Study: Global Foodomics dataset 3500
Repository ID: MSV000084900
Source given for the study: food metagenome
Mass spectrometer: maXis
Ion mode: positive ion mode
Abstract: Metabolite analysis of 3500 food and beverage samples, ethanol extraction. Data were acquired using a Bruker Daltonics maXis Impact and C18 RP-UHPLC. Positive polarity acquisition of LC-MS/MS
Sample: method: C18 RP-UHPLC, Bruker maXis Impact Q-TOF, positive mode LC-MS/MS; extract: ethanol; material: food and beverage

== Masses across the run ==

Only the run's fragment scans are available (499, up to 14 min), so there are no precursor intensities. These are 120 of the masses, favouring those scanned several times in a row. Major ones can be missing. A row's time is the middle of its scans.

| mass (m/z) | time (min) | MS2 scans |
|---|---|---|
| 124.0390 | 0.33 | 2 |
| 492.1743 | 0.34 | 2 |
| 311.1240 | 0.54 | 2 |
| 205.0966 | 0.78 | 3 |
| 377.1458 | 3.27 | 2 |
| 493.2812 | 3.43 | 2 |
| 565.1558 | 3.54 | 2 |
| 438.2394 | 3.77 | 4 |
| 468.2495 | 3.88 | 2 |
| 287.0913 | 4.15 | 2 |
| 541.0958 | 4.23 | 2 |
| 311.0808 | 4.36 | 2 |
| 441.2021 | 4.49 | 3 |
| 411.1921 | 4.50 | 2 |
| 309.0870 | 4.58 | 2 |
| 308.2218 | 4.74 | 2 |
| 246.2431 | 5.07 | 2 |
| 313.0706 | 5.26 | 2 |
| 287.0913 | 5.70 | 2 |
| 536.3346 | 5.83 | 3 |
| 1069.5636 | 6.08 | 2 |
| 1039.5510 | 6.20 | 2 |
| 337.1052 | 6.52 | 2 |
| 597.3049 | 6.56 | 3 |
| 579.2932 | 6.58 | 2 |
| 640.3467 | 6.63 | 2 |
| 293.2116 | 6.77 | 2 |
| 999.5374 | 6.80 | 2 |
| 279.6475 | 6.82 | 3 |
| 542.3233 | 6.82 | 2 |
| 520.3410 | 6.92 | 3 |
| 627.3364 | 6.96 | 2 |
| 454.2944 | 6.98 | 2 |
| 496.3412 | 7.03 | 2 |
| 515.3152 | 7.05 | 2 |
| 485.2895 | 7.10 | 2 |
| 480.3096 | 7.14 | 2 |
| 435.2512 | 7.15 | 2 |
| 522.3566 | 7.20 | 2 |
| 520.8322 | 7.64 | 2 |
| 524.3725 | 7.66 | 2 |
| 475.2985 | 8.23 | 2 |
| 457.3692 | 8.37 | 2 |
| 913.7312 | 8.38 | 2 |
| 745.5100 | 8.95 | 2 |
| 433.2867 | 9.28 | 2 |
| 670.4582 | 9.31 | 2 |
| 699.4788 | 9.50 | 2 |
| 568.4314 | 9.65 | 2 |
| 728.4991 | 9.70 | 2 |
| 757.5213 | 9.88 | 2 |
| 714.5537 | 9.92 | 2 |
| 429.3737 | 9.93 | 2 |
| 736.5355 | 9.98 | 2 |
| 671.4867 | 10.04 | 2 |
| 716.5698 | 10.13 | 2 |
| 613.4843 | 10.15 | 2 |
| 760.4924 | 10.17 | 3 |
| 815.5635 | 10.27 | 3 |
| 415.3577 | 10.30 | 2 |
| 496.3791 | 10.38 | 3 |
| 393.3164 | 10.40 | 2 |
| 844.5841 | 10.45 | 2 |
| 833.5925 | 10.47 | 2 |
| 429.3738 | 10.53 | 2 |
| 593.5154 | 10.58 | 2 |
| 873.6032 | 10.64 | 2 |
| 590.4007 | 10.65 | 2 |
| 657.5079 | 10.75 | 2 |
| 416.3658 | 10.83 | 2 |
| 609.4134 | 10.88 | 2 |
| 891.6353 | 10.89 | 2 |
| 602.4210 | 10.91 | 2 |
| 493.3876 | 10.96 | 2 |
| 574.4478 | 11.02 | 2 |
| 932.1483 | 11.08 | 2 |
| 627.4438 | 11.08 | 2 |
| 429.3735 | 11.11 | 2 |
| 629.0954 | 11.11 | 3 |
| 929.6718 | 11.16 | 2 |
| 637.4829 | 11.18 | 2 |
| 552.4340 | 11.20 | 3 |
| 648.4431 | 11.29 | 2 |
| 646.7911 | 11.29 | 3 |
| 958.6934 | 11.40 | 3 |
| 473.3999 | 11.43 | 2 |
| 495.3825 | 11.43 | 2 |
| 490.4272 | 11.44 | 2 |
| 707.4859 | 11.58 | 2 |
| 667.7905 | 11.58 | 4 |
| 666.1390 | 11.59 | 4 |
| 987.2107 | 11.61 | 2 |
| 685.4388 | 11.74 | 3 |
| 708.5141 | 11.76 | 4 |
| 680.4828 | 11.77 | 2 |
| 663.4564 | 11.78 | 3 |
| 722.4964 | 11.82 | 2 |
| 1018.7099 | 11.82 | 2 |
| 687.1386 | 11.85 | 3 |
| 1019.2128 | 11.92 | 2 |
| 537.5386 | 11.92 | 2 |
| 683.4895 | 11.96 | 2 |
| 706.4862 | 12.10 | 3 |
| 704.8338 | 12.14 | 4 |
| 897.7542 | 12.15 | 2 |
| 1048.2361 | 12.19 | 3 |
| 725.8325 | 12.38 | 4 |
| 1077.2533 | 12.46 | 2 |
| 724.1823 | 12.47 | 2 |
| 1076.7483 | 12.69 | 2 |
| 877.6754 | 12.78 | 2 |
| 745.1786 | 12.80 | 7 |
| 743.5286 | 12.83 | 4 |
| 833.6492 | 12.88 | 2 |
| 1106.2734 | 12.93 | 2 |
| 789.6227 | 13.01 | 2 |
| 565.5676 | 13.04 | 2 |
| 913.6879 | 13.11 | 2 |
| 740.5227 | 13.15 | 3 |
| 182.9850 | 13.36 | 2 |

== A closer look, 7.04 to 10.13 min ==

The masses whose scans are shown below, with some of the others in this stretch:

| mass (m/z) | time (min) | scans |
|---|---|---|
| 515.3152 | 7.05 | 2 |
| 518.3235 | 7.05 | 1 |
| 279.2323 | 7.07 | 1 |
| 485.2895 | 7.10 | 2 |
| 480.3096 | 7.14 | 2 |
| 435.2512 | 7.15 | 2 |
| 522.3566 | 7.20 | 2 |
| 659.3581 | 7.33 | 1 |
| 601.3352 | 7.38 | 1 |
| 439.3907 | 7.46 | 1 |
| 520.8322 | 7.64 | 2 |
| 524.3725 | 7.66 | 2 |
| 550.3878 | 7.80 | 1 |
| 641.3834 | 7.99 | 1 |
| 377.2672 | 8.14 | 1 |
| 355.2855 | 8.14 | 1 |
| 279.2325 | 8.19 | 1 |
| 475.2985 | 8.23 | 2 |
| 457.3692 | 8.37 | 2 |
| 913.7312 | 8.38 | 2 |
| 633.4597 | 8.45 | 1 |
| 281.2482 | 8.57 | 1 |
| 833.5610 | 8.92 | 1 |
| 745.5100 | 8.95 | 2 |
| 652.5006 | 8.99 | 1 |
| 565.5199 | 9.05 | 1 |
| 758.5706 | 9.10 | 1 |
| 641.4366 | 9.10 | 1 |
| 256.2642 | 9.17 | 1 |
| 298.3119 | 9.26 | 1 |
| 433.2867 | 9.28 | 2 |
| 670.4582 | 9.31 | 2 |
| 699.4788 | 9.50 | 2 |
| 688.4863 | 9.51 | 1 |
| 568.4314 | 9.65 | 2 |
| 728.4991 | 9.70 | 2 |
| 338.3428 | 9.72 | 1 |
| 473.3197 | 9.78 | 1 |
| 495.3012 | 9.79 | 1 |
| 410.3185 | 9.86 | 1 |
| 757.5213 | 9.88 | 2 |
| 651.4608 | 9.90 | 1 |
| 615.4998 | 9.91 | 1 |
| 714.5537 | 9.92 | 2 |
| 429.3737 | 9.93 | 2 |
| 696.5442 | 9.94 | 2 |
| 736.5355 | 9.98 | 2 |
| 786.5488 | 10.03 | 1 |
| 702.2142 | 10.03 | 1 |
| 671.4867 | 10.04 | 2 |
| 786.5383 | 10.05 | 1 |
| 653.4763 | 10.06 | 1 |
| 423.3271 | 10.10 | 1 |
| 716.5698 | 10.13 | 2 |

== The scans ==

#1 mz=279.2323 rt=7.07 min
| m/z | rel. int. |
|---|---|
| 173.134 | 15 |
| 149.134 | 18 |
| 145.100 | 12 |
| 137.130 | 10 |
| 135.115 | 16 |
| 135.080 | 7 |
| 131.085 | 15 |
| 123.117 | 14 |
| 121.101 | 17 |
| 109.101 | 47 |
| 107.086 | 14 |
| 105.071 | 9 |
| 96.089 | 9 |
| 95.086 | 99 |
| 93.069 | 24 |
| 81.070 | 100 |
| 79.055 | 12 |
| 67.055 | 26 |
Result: Likely the lipid FA 18:3 (C18H30O2, [M+H]+).
Peaks:
  67.055 = C5H7+
  79.055 = C6H7+
  81.070 = C6H9+ (C12H22O2 lost)
  93.069 = C7H9+ (C11H22O2 lost)
  95.086 = C7H11+ (C11H20O2 lost)
  107.086 = C8H11+ (C10H20O2 lost)
  109.101 = C8H13+ (C10H18O2 lost)
  121.101 = C9H13+ (C9H18O2 lost)
  123.117 = C9H15+ (C9H16O2 lost)
  131.085 = C10H11+
  135.080 = C9H11O+ (C9H20O lost)
  145.100 = C11H13+
  149.134 = C11H17+ (C7H14O2 lost)

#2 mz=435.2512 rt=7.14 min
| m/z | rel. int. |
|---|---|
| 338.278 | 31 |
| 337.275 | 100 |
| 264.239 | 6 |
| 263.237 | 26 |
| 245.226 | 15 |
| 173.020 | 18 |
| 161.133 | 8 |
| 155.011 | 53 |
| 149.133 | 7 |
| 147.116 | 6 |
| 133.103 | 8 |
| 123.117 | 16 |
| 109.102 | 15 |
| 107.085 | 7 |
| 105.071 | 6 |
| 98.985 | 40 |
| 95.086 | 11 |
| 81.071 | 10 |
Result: Tentatively the lipid LPA 18:2 (C21H39O7P, [M+H]+).
Peaks:
  95.086 = C7H11+
  98.985 = H4O4P+
  105.071 = C8H9+
  107.085 = C8H11+
  109.102 = C8H13+
  123.117 = C9H15+
  147.116 = C11H15+
  149.133 = C11H17+
  155.011 = C3H8O5P+
  161.133 = C12H17+
  173.020 = C3H10O6P+
  245.226 = C18H29+
  263.237 = C18H31O+ (C3H9O6P lost)
  337.275 = C21H37O3+ (H3PO4 lost)

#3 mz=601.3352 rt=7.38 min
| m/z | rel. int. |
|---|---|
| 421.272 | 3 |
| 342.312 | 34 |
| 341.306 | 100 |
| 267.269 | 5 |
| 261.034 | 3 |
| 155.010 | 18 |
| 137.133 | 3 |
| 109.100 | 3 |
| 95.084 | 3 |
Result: Likely the lipid LPI 18:0 (C27H53O12P, [M+H]+).
Peaks:
  155.010 = C3H8O5P+
  267.269 = C18H35O+
  341.306 = C21H41O3+

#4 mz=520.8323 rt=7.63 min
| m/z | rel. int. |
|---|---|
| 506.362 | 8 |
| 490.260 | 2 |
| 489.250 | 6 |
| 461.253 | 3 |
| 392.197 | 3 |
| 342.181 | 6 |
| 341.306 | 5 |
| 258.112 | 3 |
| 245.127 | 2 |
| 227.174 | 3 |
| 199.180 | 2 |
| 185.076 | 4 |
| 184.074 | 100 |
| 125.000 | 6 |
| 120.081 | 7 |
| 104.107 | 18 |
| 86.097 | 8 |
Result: Low-mass fragments fit 120.081 C8H10N+, 104.107 C5H14NO+, 86.097 C5H12N+. Formula: undetermined. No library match.

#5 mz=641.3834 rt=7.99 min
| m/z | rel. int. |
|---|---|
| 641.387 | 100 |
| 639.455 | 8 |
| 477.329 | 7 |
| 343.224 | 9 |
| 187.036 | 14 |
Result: Best ion formula, uncertain: C34H58O9P+. This ion alone may not settle the call.
Peaks:
  187.036 = C4H12O6P+
  343.224 = C15H36O6P+
  641.387 = C34H58O9P+ (precursor)

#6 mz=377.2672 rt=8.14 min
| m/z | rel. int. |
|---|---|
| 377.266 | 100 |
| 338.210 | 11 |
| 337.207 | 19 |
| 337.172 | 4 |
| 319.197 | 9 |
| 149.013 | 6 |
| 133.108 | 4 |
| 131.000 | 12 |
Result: Composition C21H38NaO4+; not identified further. This ion alone may not settle the call.

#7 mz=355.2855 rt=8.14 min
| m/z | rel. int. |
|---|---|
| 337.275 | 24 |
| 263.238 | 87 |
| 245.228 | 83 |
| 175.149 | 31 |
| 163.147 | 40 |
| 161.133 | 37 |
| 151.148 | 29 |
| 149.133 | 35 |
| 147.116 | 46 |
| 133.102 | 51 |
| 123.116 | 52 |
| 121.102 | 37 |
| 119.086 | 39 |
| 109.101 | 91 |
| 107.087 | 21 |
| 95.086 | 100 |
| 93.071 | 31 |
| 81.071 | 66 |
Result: Ion C21H39O4+, likely [M+H]+ of C21H38O4; structure open.
Peaks:
  81.071 = C6H9+
  93.071 = C7H9+
  95.086 = C7H11+
  107.087 = C8H11+
  109.101 = C8H13+
  119.086 = C9H11+
  121.102 = C9H13+
  123.116 = C9H15+
  133.102 = C10H13+
  147.116 = C11H15+
  149.133 = C11H17+
  151.148 = C11H19+
  161.133 = C12H17+
  163.147 = C12H19+ (C9H20O4 lost)
  175.149 = C13H19+
  245.228 = C18H29+
  263.238 = C18H31O+ (C3H8O3 lost)
  337.275 = C21H37O3+ (H2O lost)

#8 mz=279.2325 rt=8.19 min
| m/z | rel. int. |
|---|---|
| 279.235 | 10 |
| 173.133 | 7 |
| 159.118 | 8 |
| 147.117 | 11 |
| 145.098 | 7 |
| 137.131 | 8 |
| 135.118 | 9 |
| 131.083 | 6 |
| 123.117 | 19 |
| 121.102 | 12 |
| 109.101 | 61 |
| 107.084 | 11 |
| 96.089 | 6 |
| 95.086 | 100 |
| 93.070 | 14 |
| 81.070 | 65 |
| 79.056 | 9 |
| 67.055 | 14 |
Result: Likely the lipid FA 18:3 (C18H30O2, [M+H]+).
Peaks:
  67.055 = C5H7+
  81.070 = C6H9+ (C12H22O2 lost)
  93.070 = C7H9+ (C11H22O2 lost)
  95.086 = C7H11+ (C11H20O2 lost)
  107.084 = C8H11+ (C10H20O2 lost)
  109.101 = C8H13+ (C10H18O2 lost)
  121.102 = C9H13+ (C9H18O2 lost)
  123.117 = C9H15+ (C9H16O2 lost)
  147.117 = C11H15+ (C7H16O2 lost)
  279.235 = C18H31O2+ (precursor)

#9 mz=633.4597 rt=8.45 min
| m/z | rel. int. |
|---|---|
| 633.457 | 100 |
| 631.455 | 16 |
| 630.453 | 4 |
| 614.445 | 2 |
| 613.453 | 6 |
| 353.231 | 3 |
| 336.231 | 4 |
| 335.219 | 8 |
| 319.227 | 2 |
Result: Best ion formula, uncertain: C32H66NaO10+. This ion alone may not settle the call.

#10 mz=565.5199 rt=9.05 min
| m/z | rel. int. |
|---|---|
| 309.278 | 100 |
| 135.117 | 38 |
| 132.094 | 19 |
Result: Composition C36H69O4+; not identified further.
Peaks:
  132.094 = C10H12+•
  135.117 = C10H15+
  309.278 = C20H37O2+

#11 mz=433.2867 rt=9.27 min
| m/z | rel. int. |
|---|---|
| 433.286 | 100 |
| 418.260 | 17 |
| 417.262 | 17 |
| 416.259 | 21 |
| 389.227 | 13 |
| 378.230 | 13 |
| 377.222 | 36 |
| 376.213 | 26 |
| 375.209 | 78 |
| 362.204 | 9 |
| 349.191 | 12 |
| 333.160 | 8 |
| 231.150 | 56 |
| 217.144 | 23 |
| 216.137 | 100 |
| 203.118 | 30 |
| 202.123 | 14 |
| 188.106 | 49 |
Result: Tentatively CCOc1ccc2c(c1)C(C)=CC(C)(C)N2c1cc(OCC)cc2c1NC(C)(C)C=C2C (C28H36N2O2, [M+H]+). This scan alone may not settle the call.
Peaks:
  188.106 = C12H14NO+
  202.123 = C13H16NO+
  203.118 = C12H15N2O+
  216.137 = C14H18NO+
  231.150 = C14H19N2O+
  333.160 = C21H21N2O2+ (C7H16 lost)
  349.191 = C22H25N2O2+ (C6H12 lost)
  375.209 = C24H27N2O2+ (C4H10 lost)
  377.222 = C24H29N2O2+ (C4H8 lost)
  378.230 = C24H30N2O2+•
  416.259 = C28H34NO2+ (NH3 lost)
  418.260 = C27H34N2O2+•
  433.286 = C28H37N2O2+ (precursor)
Ranked candidates for C28H36N2O2 [M+H]+:
  CCOc1ccc2c(c1)C(C)=CC(C)(C)N2c1cc(OCC)cc2c1NC(C)(C)C=C2C (0.66)
  not listed (0.34)

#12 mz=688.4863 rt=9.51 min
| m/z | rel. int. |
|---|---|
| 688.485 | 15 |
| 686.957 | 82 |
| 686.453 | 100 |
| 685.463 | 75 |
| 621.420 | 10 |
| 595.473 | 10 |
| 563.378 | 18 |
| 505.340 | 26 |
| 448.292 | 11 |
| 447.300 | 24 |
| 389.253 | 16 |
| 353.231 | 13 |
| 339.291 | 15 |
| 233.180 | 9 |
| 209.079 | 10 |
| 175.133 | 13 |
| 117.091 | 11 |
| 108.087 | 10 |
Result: Best ion formula, uncertain: C37H71NO8P+. This scan alone may not settle the call.

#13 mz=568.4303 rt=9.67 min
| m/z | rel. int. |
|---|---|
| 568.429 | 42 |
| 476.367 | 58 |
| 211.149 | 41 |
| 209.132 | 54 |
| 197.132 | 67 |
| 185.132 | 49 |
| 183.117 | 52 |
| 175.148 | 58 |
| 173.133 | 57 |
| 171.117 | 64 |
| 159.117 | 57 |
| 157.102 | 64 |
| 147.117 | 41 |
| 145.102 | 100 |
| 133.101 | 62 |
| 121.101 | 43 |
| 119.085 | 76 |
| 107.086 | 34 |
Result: Low-mass fragments fit 173.133 C13H17+, 171.117 C13H15+, 159.117 C12H15+, 157.102 C12H13+, 147.117 C11H15+, 145.102 C11H13+, 133.101 C10H13+, 119.085 C9H11+, 107.086 C8H11+. Candidate ion formulas, none certain: C31H58N3O6+ 0.12. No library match.

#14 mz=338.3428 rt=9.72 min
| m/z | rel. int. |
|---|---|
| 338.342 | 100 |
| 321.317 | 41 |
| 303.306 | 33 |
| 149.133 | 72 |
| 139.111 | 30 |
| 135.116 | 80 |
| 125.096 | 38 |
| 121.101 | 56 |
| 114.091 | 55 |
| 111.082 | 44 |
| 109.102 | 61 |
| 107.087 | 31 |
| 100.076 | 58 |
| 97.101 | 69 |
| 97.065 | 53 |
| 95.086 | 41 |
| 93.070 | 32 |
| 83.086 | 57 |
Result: Ion C22H44NO+, likely [M+H]+ of C22H43NO; structure open. Class: Fatty Acyls.
Peaks:
  83.086 = C6H11+
  93.070 = C7H9+
  95.086 = C7H11+
  97.065 = C6H9O+
  97.101 = C7H13+
  100.076 = C5H10NO+
  107.087 = C8H11+
  109.102 = C8H13+
  111.082 = C7H11O+
  114.091 = C6H12NO+
  121.101 = C9H13+
  125.096 = C8H13O+
  135.116 = C10H15+
  139.111 = C9H15O+ (C13H29N lost)
  149.133 = C11H17+
  303.306 = C22H39+ (H2O + NH3 lost)
  321.317 = C22H41O+ (NH3 lost)
  338.342 = C22H44NO+ (precursor)

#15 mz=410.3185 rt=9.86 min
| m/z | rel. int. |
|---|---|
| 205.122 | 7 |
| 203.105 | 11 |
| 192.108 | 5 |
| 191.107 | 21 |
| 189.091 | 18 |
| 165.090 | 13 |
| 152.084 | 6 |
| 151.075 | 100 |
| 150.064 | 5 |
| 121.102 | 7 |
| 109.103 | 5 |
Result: Low-mass fragments fit 121.102 C9H13+. Candidate ion formulas, none certain: C24H45NO2P+ 0.10. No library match. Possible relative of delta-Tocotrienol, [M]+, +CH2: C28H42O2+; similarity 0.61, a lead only.

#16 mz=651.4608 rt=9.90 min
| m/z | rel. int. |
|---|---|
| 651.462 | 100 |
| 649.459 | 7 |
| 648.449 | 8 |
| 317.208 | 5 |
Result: Best ion formula, uncertain: C39H64NaO6+. This scan alone may not settle the call.

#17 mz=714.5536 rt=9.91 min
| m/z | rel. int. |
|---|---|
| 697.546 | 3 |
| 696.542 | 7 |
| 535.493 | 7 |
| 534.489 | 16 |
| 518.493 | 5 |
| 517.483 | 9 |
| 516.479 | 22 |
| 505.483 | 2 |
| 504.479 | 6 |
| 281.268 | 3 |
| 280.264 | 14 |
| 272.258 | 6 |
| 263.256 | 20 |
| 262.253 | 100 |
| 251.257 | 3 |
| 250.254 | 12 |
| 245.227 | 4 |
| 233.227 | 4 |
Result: Tentatively the lipid HexCer 34:2;O3 (C40H75NO9, [M+H]+).
Peaks:
  233.227 = C17H29+
  250.254 = C17H32N+
  262.253 = C18H32N+
  272.258 = C16H34NO2+
  280.264 = C18H34NO+
  504.479 = C33H62NO2+
  516.479 = C34H62NO2+ (C6H14O7 lost)
  518.493 = C34H64NO2+ (C6H12O7 lost)
  534.489 = C34H64NO3+ (C6H12O6 lost)
  696.542 = C40H74NO8+ (H2O lost)

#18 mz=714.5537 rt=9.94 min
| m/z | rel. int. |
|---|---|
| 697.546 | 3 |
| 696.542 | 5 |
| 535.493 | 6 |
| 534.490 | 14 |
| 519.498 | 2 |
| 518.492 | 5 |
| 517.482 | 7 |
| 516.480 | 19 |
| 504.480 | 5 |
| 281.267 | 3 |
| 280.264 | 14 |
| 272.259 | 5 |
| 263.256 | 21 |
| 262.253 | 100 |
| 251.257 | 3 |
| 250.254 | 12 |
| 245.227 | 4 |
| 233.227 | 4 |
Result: Tentatively the lipid HexCer 34:2;O3 (C40H75NO9, [M+H]+).
Peaks:
  233.227 = C17H29+
  250.254 = C17H32N+
  262.253 = C18H32N+
  272.259 = C16H34NO2+
  280.264 = C18H34NO+
  504.480 = C33H62NO2+
  516.480 = C34H62NO2+ (C6H14O7 lost)
  518.492 = C34H64NO2+ (C6H12O7 lost)
  534.490 = C34H64NO3+ (C6H12O6 lost)
  696.542 = C40H74NO8+ (H2O lost)

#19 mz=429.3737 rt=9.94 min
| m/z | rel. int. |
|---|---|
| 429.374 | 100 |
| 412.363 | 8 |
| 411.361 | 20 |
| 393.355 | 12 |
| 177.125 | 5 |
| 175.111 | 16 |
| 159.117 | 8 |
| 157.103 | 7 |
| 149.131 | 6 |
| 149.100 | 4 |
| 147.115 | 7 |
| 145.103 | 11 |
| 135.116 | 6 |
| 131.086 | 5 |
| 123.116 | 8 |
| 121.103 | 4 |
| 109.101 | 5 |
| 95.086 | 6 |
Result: Ion C29H49O2+, likely [M+H]+ of C29H48O2; structure open.
Peaks:
  95.086 = C7H11+
  109.101 = C8H13+
  123.116 = C9H15+
  131.086 = C10H11+
  135.116 = C10H15+
  159.117 = C12H15+
  175.111 = C12H15O+
  411.361 = C29H47O+ (H2O lost)
  429.374 = C29H49O2+ (precursor)
Ranked candidates for C29H48O2 [M+H]+:
  CCC(CCC(C)C1CCC2C3C(=O)C=C4CC(O)CCC4(C)C3CCC12C)C(C)C (0.12)
  CCC(CCC(C)C1CCC2C3C(C=O)=C4CC(O)CCC4(C)C3CCC12C)C(C)C (0.08)
  Stigmastane-3,6-dione, CCC(CCC(C)C1CCC2C3CC(=O)C4CC(=O)CCC4(C)C3CCC12C)C(C)C (0.04)
  not listed (0.76)

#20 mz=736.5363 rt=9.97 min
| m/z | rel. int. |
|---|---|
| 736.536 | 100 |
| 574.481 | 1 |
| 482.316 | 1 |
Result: Comes out with scan 17, and the two masses fit one molecule, C40H75NO9, as [M+H]+ there and [M+Na]+ here. The ion is then C40H75NNaO9+.

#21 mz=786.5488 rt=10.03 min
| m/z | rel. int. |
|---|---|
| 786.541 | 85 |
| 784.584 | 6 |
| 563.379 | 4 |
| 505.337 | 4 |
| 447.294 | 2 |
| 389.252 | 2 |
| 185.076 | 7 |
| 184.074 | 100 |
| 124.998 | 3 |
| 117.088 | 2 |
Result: Best ion formula, uncertain: C46H77NO7P+. This scan alone may not settle the call.
Peaks:
  184.074 = C5H15NO4P+
  786.541 = C46H77NO7P+ (precursor)

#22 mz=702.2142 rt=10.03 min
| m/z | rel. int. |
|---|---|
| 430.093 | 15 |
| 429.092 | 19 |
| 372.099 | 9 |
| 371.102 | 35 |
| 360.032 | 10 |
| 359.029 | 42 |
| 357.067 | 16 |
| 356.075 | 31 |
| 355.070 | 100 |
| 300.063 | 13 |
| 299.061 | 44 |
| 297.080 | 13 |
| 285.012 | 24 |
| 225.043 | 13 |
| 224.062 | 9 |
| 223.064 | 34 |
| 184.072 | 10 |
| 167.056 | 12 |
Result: Reads as siloxane background ion.

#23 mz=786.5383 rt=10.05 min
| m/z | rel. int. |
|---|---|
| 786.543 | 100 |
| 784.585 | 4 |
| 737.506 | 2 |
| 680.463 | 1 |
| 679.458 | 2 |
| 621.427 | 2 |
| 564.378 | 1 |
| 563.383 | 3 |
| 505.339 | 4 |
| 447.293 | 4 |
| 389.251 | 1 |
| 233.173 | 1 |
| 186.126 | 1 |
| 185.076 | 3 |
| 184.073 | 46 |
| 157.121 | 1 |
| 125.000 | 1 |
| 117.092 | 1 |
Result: Best ion formula, uncertain: C46H77NO7P+. This scan alone may not settle the call.
Peaks:
  184.073 = C5H15NO4P+
  786.543 = C46H77NO7P+ (precursor)

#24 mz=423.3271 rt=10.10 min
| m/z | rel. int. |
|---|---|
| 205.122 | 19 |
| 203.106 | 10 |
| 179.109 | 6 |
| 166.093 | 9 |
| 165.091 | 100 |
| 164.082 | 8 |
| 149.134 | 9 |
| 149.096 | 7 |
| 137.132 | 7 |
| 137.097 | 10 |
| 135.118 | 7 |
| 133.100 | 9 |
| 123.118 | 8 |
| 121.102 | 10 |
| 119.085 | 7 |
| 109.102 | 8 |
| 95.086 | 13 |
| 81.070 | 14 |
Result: Composition C29H43O2+; not identified further. This scan alone may not settle the call.
Peaks:
  81.070 = C6H9+
  95.086 = C7H11+
  109.102 = C8H13+
  119.085 = C9H11+
  121.102 = C9H13+
  123.118 = C9H15+
  133.100 = C10H13+
  135.118 = C10H15+
  137.097 = C9H13O+
  137.132 = C10H17+
  149.096 = C10H13O+
  149.134 = C11H17+
  165.091 = C10H13O2+
  203.106 = C13H15O2+
  205.122 = C13H17O2+
Ranked candidates:
  Vatiquinone, CC(C)=CCCC(C)=CCCC(C)=CCCC(C)(O)CCC1=C(C)C(=O)C(C)=C(C)C1=O as [M+H-H2O]+ (0.26)
  CC(C)=CCCC(C)=CC=CC(C)=CCCC1(C)CCc2c(C)c(O)c(C)c(C)c2O1 as [M+H]+ (0.08)
  not listed (0.66)

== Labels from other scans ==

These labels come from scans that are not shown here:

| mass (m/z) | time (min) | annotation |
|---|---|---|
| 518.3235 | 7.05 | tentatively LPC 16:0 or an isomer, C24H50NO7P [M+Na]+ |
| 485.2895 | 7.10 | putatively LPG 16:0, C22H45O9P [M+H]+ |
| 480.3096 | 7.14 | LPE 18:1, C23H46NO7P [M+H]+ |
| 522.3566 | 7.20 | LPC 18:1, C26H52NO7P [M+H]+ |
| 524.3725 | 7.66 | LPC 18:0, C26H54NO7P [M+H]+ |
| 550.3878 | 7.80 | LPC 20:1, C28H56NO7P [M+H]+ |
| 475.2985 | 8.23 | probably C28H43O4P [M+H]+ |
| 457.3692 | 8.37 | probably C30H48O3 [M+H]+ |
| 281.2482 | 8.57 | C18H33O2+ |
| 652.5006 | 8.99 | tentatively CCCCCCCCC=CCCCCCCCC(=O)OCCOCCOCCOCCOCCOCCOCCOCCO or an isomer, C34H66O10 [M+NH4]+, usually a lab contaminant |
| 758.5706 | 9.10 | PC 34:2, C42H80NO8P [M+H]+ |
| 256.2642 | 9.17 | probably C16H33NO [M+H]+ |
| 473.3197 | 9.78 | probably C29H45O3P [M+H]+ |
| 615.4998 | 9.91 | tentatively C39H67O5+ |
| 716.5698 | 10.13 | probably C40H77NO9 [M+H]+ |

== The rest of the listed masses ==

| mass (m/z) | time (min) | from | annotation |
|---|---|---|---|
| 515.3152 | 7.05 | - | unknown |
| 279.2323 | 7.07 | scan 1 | likely FA 18:3, C18H30O2 [M+H]+ |
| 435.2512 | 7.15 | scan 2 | tentatively LPA 18:2, C21H39O7P [M+H]+ |
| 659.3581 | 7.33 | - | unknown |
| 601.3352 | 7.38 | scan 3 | likely LPI 18:0, C27H53O12P [M+H]+ |
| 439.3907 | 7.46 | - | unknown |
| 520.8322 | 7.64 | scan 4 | unknown |
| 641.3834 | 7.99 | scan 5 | tentatively C34H58O9P+ |
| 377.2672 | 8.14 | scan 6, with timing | probably [M+Na]+ of the molecule that gives 355.2855 (C21H38O4) |
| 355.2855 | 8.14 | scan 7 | probably C21H38O4 [M+H]+ |
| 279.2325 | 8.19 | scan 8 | likely FA 18:3, C18H30O2 [M+H]+ |
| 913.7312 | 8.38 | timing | probably [2M+H]+ of the molecule that gives 457.3692 (C30H48O3) |
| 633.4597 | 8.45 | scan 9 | tentatively C32H66NaO10+ |
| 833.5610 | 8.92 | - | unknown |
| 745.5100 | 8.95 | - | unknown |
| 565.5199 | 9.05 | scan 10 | C36H69O4+ |
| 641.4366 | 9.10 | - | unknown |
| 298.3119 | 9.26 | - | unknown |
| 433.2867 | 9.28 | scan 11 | tentatively CCOc1ccc2c(c1)C(C)=CC(C)(C)N2c1cc(OCC)cc2c1NC(C)(C)C=C2C, C28H36N2O2 [M+H]+, usually a lab contaminant |
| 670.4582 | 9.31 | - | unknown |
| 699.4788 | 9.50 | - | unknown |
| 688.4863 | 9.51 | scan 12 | tentatively C37H71NO8P+ |
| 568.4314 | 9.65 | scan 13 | unknown |
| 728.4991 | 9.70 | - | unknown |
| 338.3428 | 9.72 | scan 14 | probably C22H43NO [M+H]+ |
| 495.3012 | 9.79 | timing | probably [M+Na]+ of the molecule that gives 473.3197 (C29H45O3P) |
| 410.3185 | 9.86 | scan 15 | unknown |
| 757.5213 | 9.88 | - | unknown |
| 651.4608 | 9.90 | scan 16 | tentatively C39H64NaO6+ |
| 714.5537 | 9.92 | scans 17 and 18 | tentatively HexCer 34:2;O3, C40H75NO9 [M+H]+ |
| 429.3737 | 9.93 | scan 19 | probably C29H48O2 [M+H]+ |
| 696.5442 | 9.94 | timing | probably [M+H-H2O]+ of the molecule that gives 714.5537 (tentatively HexCer 34:2;O3) |
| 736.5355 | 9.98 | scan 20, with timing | probably [M+Na]+ of the molecule that gives 714.5537 (tentatively HexCer 34:2;O3) |
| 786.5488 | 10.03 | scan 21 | tentatively C46H77NO7P+ |
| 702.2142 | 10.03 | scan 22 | probably a siloxane background ion |
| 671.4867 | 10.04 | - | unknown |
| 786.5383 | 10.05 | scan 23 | tentatively C46H77NO7P+ |
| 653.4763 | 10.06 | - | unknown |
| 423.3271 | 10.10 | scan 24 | probably C29H43O2+ |

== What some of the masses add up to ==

- At 8.14 min, 2 masses probably come from one molecule, C21H38O4: 355.2855 [M+H]+ and 377.2672 [M+Na]+.
- At 8.37 min, 2 masses probably come from one molecule, C30H48O3: 457.3692 [M+H]+ and 913.7312 [2M+H]+.
- At 9.78 min, 2 masses probably come from one molecule, C29H45O3P: 473.3197 [M+H]+ and 495.3012 [M+Na]+.
- At 9.92 min, 3 masses probably come from one molecule, tentatively HexCer 34:2;O3 (C40H75NO9): 714.5537 [M+H]+, 736.5355 [M+Na]+ and 696.5442 [M+H-H2O]+.